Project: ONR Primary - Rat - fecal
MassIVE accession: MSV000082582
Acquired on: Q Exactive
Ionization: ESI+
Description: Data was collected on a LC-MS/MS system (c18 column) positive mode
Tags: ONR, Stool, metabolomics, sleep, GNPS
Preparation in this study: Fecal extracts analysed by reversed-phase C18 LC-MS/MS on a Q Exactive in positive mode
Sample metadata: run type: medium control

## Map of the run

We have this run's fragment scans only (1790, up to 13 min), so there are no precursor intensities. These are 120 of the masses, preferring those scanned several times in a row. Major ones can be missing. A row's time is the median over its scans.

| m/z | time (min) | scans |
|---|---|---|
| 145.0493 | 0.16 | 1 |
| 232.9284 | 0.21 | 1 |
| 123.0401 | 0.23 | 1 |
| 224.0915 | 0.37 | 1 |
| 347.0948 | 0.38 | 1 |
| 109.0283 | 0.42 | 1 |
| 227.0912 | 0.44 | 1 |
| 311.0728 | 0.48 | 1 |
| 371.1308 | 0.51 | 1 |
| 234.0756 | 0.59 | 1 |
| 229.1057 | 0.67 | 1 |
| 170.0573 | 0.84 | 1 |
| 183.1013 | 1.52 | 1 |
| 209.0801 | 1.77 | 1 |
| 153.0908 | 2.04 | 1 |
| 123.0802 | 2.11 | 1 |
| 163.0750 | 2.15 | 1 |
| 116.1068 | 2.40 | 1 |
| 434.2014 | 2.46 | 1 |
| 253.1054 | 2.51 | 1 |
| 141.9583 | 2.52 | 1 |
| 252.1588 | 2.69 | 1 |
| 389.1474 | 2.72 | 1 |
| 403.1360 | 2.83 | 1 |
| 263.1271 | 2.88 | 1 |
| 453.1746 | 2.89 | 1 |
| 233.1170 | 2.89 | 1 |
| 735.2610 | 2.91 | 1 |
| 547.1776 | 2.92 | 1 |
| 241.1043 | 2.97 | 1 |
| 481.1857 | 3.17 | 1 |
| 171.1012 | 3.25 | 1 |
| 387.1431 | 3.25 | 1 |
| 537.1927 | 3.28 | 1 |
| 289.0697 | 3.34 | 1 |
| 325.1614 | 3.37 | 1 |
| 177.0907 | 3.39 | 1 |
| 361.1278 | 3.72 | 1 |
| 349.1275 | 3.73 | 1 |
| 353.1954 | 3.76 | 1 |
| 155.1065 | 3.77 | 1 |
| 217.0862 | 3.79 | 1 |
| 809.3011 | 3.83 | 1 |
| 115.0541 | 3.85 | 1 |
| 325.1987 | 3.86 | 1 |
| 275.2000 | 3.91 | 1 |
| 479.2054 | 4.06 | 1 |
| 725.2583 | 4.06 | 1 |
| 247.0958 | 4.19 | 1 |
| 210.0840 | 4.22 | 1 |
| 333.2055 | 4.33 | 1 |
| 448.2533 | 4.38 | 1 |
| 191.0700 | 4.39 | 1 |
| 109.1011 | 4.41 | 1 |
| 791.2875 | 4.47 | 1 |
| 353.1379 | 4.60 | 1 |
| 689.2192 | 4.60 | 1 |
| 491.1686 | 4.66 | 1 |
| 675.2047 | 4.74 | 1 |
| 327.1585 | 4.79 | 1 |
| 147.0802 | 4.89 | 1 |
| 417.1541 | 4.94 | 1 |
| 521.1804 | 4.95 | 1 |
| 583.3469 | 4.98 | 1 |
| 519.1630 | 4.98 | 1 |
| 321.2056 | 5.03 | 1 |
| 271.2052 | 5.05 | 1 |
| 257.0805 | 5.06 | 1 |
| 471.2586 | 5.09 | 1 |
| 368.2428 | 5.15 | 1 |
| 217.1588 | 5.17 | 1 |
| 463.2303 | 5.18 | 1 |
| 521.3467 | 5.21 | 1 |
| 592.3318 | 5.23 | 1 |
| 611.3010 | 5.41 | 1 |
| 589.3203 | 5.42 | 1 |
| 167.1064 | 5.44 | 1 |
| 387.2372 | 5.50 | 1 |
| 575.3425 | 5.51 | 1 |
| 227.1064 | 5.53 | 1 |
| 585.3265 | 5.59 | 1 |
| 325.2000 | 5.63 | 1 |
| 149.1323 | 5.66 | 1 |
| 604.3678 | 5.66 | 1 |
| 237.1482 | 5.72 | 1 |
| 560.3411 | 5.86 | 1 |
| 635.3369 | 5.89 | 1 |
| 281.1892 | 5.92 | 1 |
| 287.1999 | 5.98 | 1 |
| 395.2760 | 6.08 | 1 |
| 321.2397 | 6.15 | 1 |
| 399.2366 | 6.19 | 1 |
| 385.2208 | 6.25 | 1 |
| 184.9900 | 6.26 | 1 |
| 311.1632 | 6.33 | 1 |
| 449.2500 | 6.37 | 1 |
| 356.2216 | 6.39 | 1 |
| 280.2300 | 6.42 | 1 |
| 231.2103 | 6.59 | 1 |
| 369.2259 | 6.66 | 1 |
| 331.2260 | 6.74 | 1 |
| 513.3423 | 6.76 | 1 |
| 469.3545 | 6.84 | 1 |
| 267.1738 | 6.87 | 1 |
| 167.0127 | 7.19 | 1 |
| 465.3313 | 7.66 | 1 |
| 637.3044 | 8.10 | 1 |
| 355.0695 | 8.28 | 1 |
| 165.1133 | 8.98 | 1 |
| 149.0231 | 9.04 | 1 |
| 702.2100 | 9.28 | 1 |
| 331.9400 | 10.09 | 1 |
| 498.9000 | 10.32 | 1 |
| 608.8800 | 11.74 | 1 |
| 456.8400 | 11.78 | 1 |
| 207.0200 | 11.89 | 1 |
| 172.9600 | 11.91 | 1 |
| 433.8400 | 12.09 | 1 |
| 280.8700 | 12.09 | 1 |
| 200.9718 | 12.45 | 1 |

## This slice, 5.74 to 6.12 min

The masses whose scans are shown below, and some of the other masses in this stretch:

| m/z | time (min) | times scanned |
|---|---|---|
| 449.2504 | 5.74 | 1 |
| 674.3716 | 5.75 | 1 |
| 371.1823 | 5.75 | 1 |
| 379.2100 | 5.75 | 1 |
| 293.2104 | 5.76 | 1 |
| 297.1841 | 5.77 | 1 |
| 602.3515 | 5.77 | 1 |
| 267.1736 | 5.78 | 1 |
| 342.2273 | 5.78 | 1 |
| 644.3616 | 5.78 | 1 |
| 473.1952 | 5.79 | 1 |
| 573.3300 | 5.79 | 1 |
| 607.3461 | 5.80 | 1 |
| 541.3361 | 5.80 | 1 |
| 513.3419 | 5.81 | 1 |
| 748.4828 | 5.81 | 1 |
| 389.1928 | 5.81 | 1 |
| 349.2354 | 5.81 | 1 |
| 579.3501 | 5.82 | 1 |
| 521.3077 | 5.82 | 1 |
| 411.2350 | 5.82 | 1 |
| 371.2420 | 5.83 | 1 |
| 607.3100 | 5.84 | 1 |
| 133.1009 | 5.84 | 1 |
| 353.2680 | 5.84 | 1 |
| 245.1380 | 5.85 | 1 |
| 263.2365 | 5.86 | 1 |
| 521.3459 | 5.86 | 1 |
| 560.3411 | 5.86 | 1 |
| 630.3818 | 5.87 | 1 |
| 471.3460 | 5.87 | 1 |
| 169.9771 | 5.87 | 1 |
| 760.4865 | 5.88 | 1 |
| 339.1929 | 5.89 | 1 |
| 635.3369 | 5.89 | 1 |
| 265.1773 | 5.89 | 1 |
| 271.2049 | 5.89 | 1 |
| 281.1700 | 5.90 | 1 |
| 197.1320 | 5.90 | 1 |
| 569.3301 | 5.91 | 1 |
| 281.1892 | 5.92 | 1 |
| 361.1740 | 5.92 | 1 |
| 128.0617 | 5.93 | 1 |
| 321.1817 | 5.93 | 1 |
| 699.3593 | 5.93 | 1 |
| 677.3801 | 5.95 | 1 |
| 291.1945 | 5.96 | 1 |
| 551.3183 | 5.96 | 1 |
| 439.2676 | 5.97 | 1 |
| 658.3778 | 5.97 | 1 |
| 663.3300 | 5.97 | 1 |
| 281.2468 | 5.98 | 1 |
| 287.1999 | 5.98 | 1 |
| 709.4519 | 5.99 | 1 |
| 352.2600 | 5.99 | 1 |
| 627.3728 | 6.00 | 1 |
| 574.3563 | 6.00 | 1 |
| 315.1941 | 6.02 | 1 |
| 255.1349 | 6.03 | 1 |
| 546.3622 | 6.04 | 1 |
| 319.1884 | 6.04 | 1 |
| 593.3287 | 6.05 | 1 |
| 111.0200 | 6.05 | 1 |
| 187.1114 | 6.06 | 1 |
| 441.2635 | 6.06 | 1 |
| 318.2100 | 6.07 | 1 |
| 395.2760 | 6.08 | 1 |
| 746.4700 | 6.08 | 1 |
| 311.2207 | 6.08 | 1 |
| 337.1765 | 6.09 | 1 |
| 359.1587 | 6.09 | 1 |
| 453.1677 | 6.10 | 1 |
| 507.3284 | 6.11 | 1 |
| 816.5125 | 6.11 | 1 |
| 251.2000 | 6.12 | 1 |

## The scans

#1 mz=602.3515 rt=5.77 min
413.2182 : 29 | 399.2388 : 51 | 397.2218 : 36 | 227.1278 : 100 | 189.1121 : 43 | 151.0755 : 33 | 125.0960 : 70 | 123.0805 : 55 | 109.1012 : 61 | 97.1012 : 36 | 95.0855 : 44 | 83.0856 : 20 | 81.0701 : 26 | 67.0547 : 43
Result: C30H52NO11+; most likely C30H48O11 as [M+NH4]+. No structure assigned. (p = 0.95).
Peak assignments:
  67.0547: C5H7+
  81.0701: C6H9+
  83.0856: C6H11+
  95.0855: C7H11+
  97.1012: C7H13+
  109.1012: C8H13+
  123.0805: C8H11O+
  125.0960: C8H13O+
  151.0755: C9H11O2+
  189.1121: C9H17O4+
  227.1278: C12H19O4+
  397.2218: C21H33O7+
  399.2388: C21H35O7+
  413.2182: C21H33O8+

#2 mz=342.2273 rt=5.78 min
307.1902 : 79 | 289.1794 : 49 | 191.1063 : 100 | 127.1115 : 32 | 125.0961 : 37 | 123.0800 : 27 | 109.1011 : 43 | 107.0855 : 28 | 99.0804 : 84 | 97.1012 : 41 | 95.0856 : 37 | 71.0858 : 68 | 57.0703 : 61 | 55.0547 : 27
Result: C18H32NO5+; most likely C18H28O5 as [M+NH4]+. No structure assigned. (p = 0.96).
Peak assignments:
  55.0547: C4H7+
  57.0703: C4H9+
  71.0858: C5H11+
  95.0856: C7H11+
  97.1012: C7H13+
  99.0804: C6H11O+
  107.0855: C8H11+
  109.1011: C8H13+
  123.0800: C8H11O+
  125.0961: C8H13O+
  127.1115: C8H15O+
  289.1794: C18H25O3+
  307.1902: C18H27O4+

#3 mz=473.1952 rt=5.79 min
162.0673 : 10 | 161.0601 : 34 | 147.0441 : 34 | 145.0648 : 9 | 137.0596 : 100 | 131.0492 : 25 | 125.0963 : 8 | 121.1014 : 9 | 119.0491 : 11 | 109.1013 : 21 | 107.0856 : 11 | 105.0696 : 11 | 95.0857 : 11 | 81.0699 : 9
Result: Small ions: 125.0963 C8H13O+, 121.1014 C9H13+, 109.1013 C8H13+, 107.0856 C8H11+, 105.0696 C8H9+, 95.0857 C7H11+, 81.0699 C6H9+.

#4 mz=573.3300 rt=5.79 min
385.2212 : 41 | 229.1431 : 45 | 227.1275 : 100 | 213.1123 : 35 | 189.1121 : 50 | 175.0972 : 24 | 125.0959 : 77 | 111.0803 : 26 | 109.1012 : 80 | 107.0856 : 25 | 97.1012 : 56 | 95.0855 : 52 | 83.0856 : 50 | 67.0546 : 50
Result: Formula candidates: C27H49N4O7S+ 0.24. Small ions: 125.0959 C8H13O+, 111.0803 C7H11O+, 109.1012 C8H13+, 107.0856 C8H11+, 97.1012 C7H13+, 95.0855 C7H11+, 83.0856 C6H11+, 67.0546 C5H7+.

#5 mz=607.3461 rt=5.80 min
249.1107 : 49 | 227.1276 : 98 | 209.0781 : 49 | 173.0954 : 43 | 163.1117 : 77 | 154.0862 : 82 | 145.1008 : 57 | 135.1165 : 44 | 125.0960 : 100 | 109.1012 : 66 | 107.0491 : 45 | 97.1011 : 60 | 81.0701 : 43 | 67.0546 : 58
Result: Ion formula probably C33H51O10+. (p = 0.76).
Peak assignments:
  67.0546: C5H7+
  81.0701: C6H9+
  97.1011: C7H13+
  107.0491: C7H7O+
  109.1012: C8H13+
  125.0960: C8H13O+
  135.1165: C10H15+
  145.1008: C11H13+
  163.1117: C11H15O+
  173.0954: C12H13O+
  227.1276: C12H19O4+

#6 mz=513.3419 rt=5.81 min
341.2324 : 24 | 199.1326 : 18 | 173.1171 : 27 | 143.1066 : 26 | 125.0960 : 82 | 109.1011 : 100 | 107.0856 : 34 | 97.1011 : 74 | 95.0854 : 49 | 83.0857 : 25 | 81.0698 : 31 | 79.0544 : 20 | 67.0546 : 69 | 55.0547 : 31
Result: Formula candidates: C28H49O8+ 0.86. The first would be C28H48O8 as [M+H]+. Under C28H49O8+: fragment formulas: 341.2324 C19H33O5+, 199.1326 C11H19O3+, 173.1171 C9H17O3+, 143.1066 C8H15O2+, 125.0960 C8H13O+, 109.1011 C8H13+, 107.0856 C8H11+, 97.1011 C7H13+, 95.0854 C7H11+, 83.0857 C6H11+, 81.0698 C6H9+, 79.0544 C6H7+, 67.0546 C5H7+, 55.0547 C4H7+.

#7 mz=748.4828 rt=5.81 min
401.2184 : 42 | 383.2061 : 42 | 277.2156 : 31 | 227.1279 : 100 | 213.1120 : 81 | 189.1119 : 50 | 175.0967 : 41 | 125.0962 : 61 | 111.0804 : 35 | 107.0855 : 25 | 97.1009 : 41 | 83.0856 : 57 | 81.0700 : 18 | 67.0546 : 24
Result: Ion formula probably C38H70NO13+. (p = 0.78).
Peak assignments:
  67.0546: C5H7+
  81.0700: C6H9+
  83.0856: C6H11+
  97.1009: C7H13+
  107.0855: C8H11+
  111.0804: C7H11O+
  125.0962: C8H13O+
  175.0967: C8H15O4+
  189.1119: C9H17O4+
  213.1120: C11H17O4+
  227.1279: C12H19O4+
  277.2156: C18H29O2+
  383.2061: C20H31O7+
  401.2184: C23H31NO5+•

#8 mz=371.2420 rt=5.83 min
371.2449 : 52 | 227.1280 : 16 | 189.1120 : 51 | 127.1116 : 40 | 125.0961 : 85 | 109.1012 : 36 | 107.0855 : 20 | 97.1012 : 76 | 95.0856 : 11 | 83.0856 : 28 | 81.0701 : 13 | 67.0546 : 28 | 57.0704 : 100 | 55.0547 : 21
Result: Ion formula probably C20H35O6+. (p = 0.88).
Peak assignments:
  55.0547: C4H7+
  57.0704: C4H9+
  67.0546: C5H7+
  81.0701: C6H9+
  83.0856: C6H11+
  95.0856: C7H11+
  97.1012: C7H13+
  107.0855: C8H11+
  109.1012: C8H13+
  125.0961: C8H13O+
  127.1116: C8H15O+
  189.1120: C9H17O4+
  227.1280: C12H19O4+
  371.2449: precursor

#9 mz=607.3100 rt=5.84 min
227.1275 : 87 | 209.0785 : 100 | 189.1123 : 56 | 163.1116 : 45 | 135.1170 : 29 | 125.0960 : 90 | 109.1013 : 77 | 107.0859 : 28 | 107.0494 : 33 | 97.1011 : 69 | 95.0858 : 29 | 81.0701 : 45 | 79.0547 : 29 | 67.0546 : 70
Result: Ion formula probably C30H48NaO11+. This ion alone may not settle the call. (p = 0.57).
Peak assignments:
  67.0546: C5H7+
  79.0547: C6H7+
  81.0701: C6H9+
  95.0858: C7H11+
  97.1011: C7H13+
  107.0494: C7H7O+
  107.0859: C8H11+
  109.1013: C8H13+
  125.0960: C8H13O+
  135.1170: C10H15+
  163.1116: C11H15O+
  189.1123: C9H17O4+
  209.0785: C9H14NaO4+
  227.1275: C12H19O4+

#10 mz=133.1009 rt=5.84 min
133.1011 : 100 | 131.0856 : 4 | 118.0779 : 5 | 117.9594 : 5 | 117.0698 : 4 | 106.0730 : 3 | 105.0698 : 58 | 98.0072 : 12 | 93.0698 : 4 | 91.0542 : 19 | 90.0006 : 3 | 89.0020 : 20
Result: Composition C10H13+; not identified further. (p = 1.00).
Peak assignments:
  91.0542: C7H7+
  93.0698: C7H9+
  105.0698: C8H9+
  117.0698: C9H9+
  133.1011: precursor

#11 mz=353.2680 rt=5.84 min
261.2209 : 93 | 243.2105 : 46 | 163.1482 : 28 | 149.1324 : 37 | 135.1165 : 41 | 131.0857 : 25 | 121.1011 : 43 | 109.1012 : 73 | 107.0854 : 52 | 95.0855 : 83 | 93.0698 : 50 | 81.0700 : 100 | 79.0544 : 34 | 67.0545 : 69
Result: [M+H]+ of MG 18:3, C21H36O4. (p = 0.93).
Peak assignments:
  67.0545: C5H7+
  79.0544: C6H7+
  81.0700: C6H9+
  93.0698: C7H9+
  95.0855: C7H11+
  107.0854: C8H11+
  109.1012: C8H13+
  121.1011: C9H13+
  131.0857: C10H11+
  135.1165: C10H15+
  149.1324: C11H17+
  163.1482: C12H19+
  243.2105: C18H27+
  261.2209: C18H29O+

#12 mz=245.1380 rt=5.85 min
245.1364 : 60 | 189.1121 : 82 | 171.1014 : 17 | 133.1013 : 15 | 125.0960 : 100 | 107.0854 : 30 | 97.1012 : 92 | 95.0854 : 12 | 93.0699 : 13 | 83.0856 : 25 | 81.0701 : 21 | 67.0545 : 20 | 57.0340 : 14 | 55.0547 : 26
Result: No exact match. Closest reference: Diethyl 2-methyl-3-oxosuccinate, CCOC(=O)C(=O)C(C)C(=O)OCC ([M+H]+ 203.0914), shifted by +42.0470 (+C3H6). (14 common, 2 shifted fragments) Likely C12H20O5, observed as [M+H]+. Treat the relationship as a lead only.
Peak assignments:
  55.0547: C4H7+
  57.0340: C3H5O+
  67.0545: C5H7+
  81.0701: C6H9+
  83.0856: C6H11+
  93.0699: C7H9+
  97.1012: C7H13+
  107.0854: C8H11+
  125.0960: C8H13O+
  171.1014: C9H15O3+
  189.1121: C9H17O4+
  245.1364: precursor

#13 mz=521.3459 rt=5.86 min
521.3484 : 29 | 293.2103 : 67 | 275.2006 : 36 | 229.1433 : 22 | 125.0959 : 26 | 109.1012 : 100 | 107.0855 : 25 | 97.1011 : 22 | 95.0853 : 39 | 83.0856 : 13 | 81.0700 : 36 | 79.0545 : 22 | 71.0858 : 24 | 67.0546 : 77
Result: Formula candidates: C30H49O7+ 0.89. The first would be C30H48O7 as [M+H]+. Under C30H49O7+: assigned ions: 293.2103 C18H29O3+, 275.2006 C18H27O2+, 229.1433 C12H21O4+, 125.0959 C8H13O+, 109.1012 C8H13+, 107.0855 C8H11+, 97.1011 C7H13+, 95.0853 C7H11+, 83.0856 C6H11+, 81.0700 C6H9+, 79.0545 C6H7+, 71.0858 C5H11+, 67.0546 C5H7+.

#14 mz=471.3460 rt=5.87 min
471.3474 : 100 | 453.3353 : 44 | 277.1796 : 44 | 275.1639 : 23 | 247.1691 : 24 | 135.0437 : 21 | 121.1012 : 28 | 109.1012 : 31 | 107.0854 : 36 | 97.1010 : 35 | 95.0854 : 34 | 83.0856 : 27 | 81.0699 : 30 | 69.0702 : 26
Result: Composition C30H47O4+; not identified further. (p = 0.99).
Peak assignments:
  69.0702: C5H9+
  81.0699: C6H9+
  83.0856: C6H11+
  95.0854: C7H11+
  97.1010: C7H13+
  107.0854: C8H11+
  109.1012: C8H13+
  121.1012: C9H13+
  135.0437: C8H7O2+
  247.1691: C16H23O2+
  275.1639: C17H23O3+
  277.1796: C17H25O3+
  453.3353: C30H45O3+
  471.3474: precursor

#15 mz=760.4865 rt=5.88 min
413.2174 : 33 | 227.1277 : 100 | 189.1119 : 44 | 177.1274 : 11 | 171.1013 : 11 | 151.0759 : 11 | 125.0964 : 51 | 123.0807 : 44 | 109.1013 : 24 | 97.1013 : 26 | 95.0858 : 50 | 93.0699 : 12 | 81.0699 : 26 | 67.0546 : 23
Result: C39H70NO13+; most likely C39H66O13 as [M+NH4]+. No structure assigned. (p = 0.90).
Peak assignments:
  67.0546: C5H7+
  81.0699: C6H9+
  93.0699: C7H9+
  95.0858: C7H11+
  97.1013: C7H13+
  109.1013: C8H13+
  123.0807: C8H11O+
  125.0964: C8H13O+
  151.0759: C9H11O2+
  171.1013: C9H15O3+
  177.1274: C12H17O+
  189.1119: C9H17O4+
  227.1277: C12H19O4+
  413.2174: C21H33O8+

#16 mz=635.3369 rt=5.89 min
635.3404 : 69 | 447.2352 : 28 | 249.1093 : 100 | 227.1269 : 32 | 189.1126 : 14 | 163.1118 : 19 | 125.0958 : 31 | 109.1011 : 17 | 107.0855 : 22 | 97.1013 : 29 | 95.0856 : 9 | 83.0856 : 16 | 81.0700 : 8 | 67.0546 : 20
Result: Ion formula probably C32H52NaO11+. This ion alone may not settle the call. (p = 0.78).
Peak assignments:
  67.0546: C5H7+
  81.0700: C6H9+
  83.0856: C6H11+
  95.0856: C7H11+
  97.1013: C7H13+
  107.0855: C8H11+
  109.1011: C8H13+
  125.0958: C8H13O+
  163.1118: C11H15O+
  189.1126: C9H17O4+
  227.1269: C12H19O4+
  249.1093: C12H18NaO4+
  447.2352: C23H36NaO7+
  635.3404: precursor

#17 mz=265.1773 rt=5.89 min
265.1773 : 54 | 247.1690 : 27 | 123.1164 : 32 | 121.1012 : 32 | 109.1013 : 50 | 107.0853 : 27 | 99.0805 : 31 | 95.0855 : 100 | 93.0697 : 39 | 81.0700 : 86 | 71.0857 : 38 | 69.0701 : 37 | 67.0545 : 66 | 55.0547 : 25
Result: Small ions: 123.1164 C9H15+, 109.1013 C8H13+, 99.0805 C6H11O+, 95.0855 C7H11+, 81.0700 C6H9+, 71.0857 C5H11+, 69.0701 C5H9+, 67.0545 C5H7+, 55.0547 C4H7+.

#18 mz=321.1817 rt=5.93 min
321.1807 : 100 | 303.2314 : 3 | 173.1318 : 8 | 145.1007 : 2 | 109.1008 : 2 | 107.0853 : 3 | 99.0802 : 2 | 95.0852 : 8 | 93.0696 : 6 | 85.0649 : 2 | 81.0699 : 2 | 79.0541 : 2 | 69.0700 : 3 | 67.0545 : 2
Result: Composition C20H26NaO2+; not identified further. This ion alone may not settle the call. (p = 0.94).
Peak assignments:
  67.0545: C5H7+
  69.0700: C5H9+
  79.0541: C6H7+
  81.0699: C6H9+
  85.0649: C5H9O+
  93.0696: C7H9+
  95.0852: C7H11+
  99.0802: C6H11O+
  107.0853: C8H11+
  109.1008: C8H13+
  145.1007: C11H13+
  173.1318: C13H17+
  321.1807: precursor

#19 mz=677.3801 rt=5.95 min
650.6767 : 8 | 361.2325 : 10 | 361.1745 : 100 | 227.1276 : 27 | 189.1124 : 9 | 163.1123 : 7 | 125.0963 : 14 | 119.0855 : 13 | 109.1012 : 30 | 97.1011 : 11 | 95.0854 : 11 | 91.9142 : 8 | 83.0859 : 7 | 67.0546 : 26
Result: Small ions: 163.1123 C11H15O+, 125.0963 C8H13O+, 119.0855 C9H11+, 109.1012 C8H13+, 97.1011 C7H13+, 95.0854 C7H11+, 83.0859 C6H11+, 67.0546 C5H7+.

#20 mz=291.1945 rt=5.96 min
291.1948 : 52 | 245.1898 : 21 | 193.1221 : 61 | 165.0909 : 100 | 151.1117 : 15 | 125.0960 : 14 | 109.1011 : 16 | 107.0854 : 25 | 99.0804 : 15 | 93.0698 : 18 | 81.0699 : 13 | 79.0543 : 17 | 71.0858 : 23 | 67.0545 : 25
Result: Composition C18H27O3+; not identified further. (p = 0.98).
Peak assignments:
  67.0545: C5H7+
  71.0858: C5H11+
  79.0543: C6H7+
  81.0699: C6H9+
  93.0698: C7H9+
  99.0804: C6H11O+
  107.0854: C8H11+
  109.1011: C8H13+
  125.0960: C8H13O+
  151.1117: C10H15O+
  165.0909: C10H13O2+
  193.1221: C12H17O2+
  245.1898: C17H25O+
  291.1948: precursor

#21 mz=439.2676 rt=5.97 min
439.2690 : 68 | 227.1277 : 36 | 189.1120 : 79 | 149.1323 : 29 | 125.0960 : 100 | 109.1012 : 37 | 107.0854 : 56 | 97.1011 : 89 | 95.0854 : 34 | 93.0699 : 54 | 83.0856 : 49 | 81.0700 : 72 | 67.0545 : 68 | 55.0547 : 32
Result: Ion formula probably C24H39O7+. (p = 0.74).
Peak assignments:
  55.0547: C4H7+
  67.0545: C5H7+
  81.0700: C6H9+
  83.0856: C6H11+
  93.0699: C7H9+
  95.0854: C7H11+
  97.1011: C7H13+
  107.0854: C8H11+
  109.1012: C8H13+
  125.0960: C8H13O+
  149.1323: C11H17+
  189.1120: C9H17O4+
  227.1277: C12H19O4+
  439.2690: precursor

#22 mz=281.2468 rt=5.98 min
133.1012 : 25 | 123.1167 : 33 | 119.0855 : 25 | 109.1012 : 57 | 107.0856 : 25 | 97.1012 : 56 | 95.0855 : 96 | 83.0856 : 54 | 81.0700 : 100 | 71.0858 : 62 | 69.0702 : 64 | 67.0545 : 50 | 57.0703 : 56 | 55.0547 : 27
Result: Composition C18H33O2+; not identified further. (p = 1.00).
Peak assignments:
  55.0547: C4H7+
  57.0703: C4H9+
  67.0545: C5H7+
  69.0702: C5H9+
  71.0858: C5H11+
  81.0700: C6H9+
  83.0856: C6H11+
  95.0855: C7H11+
  97.1012: C7H13+
  107.0856: C8H11+
  109.1012: C8H13+
  119.0855: C9H11+
  123.1167: C9H15+
  133.1012: C10H13+

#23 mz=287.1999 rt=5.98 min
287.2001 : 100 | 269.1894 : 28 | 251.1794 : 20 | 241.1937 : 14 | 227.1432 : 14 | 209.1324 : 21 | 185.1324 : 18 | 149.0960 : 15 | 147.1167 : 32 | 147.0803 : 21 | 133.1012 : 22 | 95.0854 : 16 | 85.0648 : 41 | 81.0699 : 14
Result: Composition C19H27O2+; not identified further. (p = 1.00).
Peak assignments:
  81.0699: C6H9+
  85.0648: C5H9O+
  95.0854: C7H11+
  133.1012: C10H13+
  147.0803: C10H11O+
  147.1167: C11H15+
  149.0960: C10H13O+
  185.1324: C14H17+
  209.1324: C16H17+
  227.1432: C16H19O+
  251.1794: C19H23+
  269.1894: C19H25O+
  287.2001: precursor

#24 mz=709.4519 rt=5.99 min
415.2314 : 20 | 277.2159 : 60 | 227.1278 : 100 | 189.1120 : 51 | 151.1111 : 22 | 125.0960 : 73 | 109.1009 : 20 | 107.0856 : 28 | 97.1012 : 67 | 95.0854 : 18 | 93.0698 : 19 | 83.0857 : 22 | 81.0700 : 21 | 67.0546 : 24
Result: Formula candidates: C39H65O11+ 0.41. Small ions: 125.0960 C8H13O+, 109.1009 C8H13+, 107.0856 C8H11+, 97.1012 C7H13+, 95.0854 C7H11+, 93.0698 C7H9+, 83.0857 C6H11+, 81.0700 C6H9+, 67.0546 C5H7+.

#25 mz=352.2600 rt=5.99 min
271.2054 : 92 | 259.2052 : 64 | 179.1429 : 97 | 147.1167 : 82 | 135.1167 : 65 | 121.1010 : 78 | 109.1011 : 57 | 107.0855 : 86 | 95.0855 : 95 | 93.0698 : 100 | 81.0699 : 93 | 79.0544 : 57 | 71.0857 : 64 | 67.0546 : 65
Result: Formula candidates: C19H34N3O3+ 0.09. Small ions: 147.1167 C11H15+, 135.1167 C10H15+, 121.1010 C9H13+, 109.1011 C8H13+, 107.0855 C8H11+, 95.0855 C7H11+, 93.0698 C7H9+, 81.0699 C6H9+, 79.0544 C6H7+, 71.0857 C5H11+, 67.0546 C5H7+.

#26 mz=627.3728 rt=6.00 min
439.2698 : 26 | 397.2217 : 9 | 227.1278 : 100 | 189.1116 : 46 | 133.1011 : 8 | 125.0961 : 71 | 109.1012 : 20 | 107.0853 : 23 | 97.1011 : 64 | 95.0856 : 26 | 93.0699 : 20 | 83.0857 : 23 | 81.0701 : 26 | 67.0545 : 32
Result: Formula candidates: C33H55O11+ 0.80. The first would be C33H54O11 as [M+H]+. Under C33H55O11+: peaks explained: 439.2698 C24H39O7+, 397.2217 C21H33O7+, 227.1278 C12H19O4+, 189.1116 C9H17O4+, 133.1011 C10H13+, 125.0961 C8H13O+, 109.1012 C8H13+, 107.0853 C8H11+, 97.1011 C7H13+, 95.0856 C7H11+, 93.0699 C7H9+, 83.0857 C6H11+, 81.0701 C6H9+, 67.0545 C5H7+.

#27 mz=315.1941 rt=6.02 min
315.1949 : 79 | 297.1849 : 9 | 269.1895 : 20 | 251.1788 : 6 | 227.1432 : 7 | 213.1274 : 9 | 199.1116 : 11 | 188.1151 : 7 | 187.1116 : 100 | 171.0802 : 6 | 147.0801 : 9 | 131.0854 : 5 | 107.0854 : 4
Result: Formula C20H26O3, ion [M+H]+. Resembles 1,4a-dimethyl-9-oxo-7-propan-2-yl-3,4,10,10a-tetrahydro-2H-phenanthrene-1-carboxylic acid (CC(C)c1ccc2c(c1)C(=O)CC1C(C)(C(=O)O)CCCC21C) but not peak for peak; possibly an isomer.
Peak assignments:
  131.0854: C10H11+
  147.0801: C10H11O+
  171.0802: C12H11O+
  187.1116: C13H15O+
  199.1116: C14H15O+
  213.1274: C15H17O+
  227.1432: C16H19O+
  251.1788: C19H23+
  269.1895: C19H25O+
  315.1949: precursor

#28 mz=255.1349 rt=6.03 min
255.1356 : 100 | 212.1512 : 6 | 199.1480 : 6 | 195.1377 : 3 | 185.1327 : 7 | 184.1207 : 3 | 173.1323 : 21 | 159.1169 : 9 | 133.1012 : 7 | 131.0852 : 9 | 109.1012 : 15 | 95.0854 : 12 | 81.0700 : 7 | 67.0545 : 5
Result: Formula candidates: C15H20NaO2+ 0.09. Small ions: 173.1323 C13H17+, 159.1169 C12H15+, 133.1012 C10H13+, 131.0852 C10H11+, 109.1012 C8H13+, 95.0854 C7H11+, 81.0700 C6H9+, 67.0545 C5H7+.

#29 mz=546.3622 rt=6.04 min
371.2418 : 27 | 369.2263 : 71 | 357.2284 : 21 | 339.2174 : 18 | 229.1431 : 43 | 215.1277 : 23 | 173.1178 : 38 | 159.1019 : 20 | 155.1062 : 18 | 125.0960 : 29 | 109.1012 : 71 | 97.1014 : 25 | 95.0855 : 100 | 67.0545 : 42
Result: Formula candidates: C28H52NO9+ 0.80. Under C28H52NO9+: peaks explained: 371.2418 C20H35O6+, 369.2263 C20H33O6+, 339.2174 C19H31O5+, 229.1431 C12H21O4+, 215.1277 C11H19O4+, 173.1178 C9H17O3+, 159.1019 C8H15O3+, 155.1062 C9H15O2+, 125.0960 C8H13O+, 109.1012 C8H13+, 97.1014 C7H13+, 95.0855 C7H11+, 67.0545 C5H7+.

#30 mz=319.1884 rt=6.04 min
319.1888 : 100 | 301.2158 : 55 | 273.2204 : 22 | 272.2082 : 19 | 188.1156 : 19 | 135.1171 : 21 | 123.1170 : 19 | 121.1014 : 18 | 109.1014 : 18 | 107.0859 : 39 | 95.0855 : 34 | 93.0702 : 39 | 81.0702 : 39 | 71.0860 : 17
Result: Ion formula probably C17H28NaO4+. This ion alone may not settle the call. (p = 0.51).
Peak assignments:
  71.0860: C5H11+
  81.0702: C6H9+
  93.0702: C7H9+
  95.0855: C7H11+
  107.0859: C8H11+
  109.1014: C8H13+
  121.1014: C9H13+
  123.1170: C9H15+
  135.1171: C10H15+
  319.1888: precursor

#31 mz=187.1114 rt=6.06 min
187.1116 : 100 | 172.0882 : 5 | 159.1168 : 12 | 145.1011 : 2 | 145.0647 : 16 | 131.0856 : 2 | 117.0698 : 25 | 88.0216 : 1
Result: Composition C13H15O+; not identified further. (p = 1.00).
Peak assignments:
  117.0698: C9H9+
  131.0856: C10H11+
  145.0647: C10H9O+
  145.1011: C11H13+
  159.1168: C12H15+
  172.0882: C12H12O+•
  187.1116: precursor

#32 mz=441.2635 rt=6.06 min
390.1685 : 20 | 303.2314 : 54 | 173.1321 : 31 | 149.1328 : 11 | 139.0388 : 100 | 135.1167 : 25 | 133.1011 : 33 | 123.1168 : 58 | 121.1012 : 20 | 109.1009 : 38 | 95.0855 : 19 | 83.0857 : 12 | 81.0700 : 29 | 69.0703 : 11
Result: C27H37O5+; most likely C27H36O5 as [M+H]+. No structure assigned. (p = 0.84).
Peak assignments:
  69.0703: C5H9+
  81.0700: C6H9+
  83.0857: C6H11+
  95.0855: C7H11+
  109.1009: C8H13+
  121.1012: C9H13+
  123.1168: C9H15+
  133.1011: C10H13+
  135.1167: C10H15+
  139.0388: C7H7O3+
  149.1328: C11H17+
  173.1321: C13H17+
  303.2314: C20H31O2+

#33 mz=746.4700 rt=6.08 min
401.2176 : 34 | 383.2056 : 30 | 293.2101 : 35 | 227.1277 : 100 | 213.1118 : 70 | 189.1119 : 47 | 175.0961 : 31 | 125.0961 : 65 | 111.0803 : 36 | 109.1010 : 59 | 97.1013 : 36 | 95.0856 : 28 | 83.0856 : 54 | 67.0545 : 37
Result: Small ions: 125.0961 C8H13O+, 111.0803 C7H11O+, 109.1010 C8H13+, 97.1013 C7H13+, 95.0856 C7H11+, 83.0856 C6H11+, 67.0545 C5H7+.

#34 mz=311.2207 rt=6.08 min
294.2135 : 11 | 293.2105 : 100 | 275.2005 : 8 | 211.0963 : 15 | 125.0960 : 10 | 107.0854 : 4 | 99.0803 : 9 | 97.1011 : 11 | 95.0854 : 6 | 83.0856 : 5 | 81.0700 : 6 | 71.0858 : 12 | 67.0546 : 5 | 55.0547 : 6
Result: Composition C18H31O4+; not identified further. (p = 1.00).
Peak assignments:
  55.0547: C4H7+
  67.0546: C5H7+
  71.0858: C5H11+
  81.0700: C6H9+
  83.0856: C6H11+
  95.0854: C7H11+
  97.1011: C7H13+
  99.0803: C6H11O+
  107.0854: C8H11+
  125.0960: C8H13O+
  211.0963: C11H15O4+
  275.2005: C18H27O2+
  293.2105: C18H29O3+

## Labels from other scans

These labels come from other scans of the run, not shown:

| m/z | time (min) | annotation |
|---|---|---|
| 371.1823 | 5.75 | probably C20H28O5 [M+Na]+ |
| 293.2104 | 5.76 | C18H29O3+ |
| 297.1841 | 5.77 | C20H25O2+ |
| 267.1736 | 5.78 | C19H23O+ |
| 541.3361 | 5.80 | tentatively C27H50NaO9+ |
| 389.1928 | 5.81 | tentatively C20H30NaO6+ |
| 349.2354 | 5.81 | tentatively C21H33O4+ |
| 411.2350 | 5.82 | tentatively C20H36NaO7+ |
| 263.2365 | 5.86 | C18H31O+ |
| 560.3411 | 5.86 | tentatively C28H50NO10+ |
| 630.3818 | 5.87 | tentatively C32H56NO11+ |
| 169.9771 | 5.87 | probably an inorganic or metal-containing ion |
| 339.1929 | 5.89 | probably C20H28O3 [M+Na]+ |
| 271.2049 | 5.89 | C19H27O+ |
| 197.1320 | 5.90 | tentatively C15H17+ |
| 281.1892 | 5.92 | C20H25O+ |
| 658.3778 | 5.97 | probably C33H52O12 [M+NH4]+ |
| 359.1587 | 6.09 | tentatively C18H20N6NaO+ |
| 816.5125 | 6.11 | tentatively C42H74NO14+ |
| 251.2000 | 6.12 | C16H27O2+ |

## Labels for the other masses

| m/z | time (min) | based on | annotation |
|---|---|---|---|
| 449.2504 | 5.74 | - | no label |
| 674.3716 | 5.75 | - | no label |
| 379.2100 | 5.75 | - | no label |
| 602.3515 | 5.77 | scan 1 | probably C30H48O11 [M+NH4]+ |
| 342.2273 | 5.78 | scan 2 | probably C18H28O5 [M+NH4]+ |
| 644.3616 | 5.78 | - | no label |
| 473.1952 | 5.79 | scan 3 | no label |
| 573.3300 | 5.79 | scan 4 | no label |
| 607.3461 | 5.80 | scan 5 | tentatively C33H51O10+ |
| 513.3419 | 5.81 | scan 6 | no label |
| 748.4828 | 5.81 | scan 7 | tentatively C38H70NO13+ |
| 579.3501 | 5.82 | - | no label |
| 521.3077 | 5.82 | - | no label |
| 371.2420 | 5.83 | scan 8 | tentatively C20H35O6+ |
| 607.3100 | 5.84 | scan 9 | tentatively C30H48NaO11+ |
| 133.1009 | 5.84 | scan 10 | C10H13+ |
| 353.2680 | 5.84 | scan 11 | MG 18:3, C21H36O4 [M+H]+ |
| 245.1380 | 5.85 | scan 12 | probably C12H20O5 [M+H]+ |
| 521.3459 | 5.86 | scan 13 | no label |
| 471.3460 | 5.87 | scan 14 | C30H47O4+ |
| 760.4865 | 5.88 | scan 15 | probably C39H66O13 [M+NH4]+ |
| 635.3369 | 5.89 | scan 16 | tentatively C32H52NaO11+ |
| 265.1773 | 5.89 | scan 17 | no label |
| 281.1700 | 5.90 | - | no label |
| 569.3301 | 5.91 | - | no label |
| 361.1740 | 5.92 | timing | probably [M+2Na-H]+ of the molecule that gives 339.1929 (C20H28O3) |
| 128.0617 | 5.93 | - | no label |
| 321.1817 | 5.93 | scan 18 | probably C20H26NaO2+ |
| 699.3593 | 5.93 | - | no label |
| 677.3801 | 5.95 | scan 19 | no label |
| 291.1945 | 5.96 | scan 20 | C18H27O3+ |
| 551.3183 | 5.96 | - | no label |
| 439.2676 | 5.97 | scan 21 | tentatively C24H39O7+ |
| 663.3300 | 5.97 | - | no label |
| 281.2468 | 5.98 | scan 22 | C18H33O2+ |
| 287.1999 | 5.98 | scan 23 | C19H27O2+ |
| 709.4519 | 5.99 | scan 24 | no label |
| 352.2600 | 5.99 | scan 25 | no label |
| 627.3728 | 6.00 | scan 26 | no label |
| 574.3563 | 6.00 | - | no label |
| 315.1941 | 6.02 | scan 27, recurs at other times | tentatively 1,4a-dimethyl-9-oxo-7-propan-2-yl-3,4,10,10a-tetrahydro-2H-phenanthrene-1-carboxylic acid or an isomer, C20H26O3 [M+H]+ (perhaps background, or a peak's tail) |
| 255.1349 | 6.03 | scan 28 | no label |
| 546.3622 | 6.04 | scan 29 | no label |
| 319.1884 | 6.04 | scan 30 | tentatively C17H28NaO4+ |
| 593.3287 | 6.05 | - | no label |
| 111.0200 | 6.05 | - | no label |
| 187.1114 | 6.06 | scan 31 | C13H15O+ |
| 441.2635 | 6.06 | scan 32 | probably C27H36O5 [M+H]+ |
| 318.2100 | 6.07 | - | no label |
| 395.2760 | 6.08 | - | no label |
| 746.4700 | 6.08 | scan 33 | no label |
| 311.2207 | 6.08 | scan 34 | C18H31O4+ |
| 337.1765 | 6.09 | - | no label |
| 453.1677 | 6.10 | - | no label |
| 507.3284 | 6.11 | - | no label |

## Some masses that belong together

- At 5.89 min, 2 masses probably come from one molecule, C20H28O3: 339.1929 [M+Na]+ and 361.1740 [M+2Na-H]+.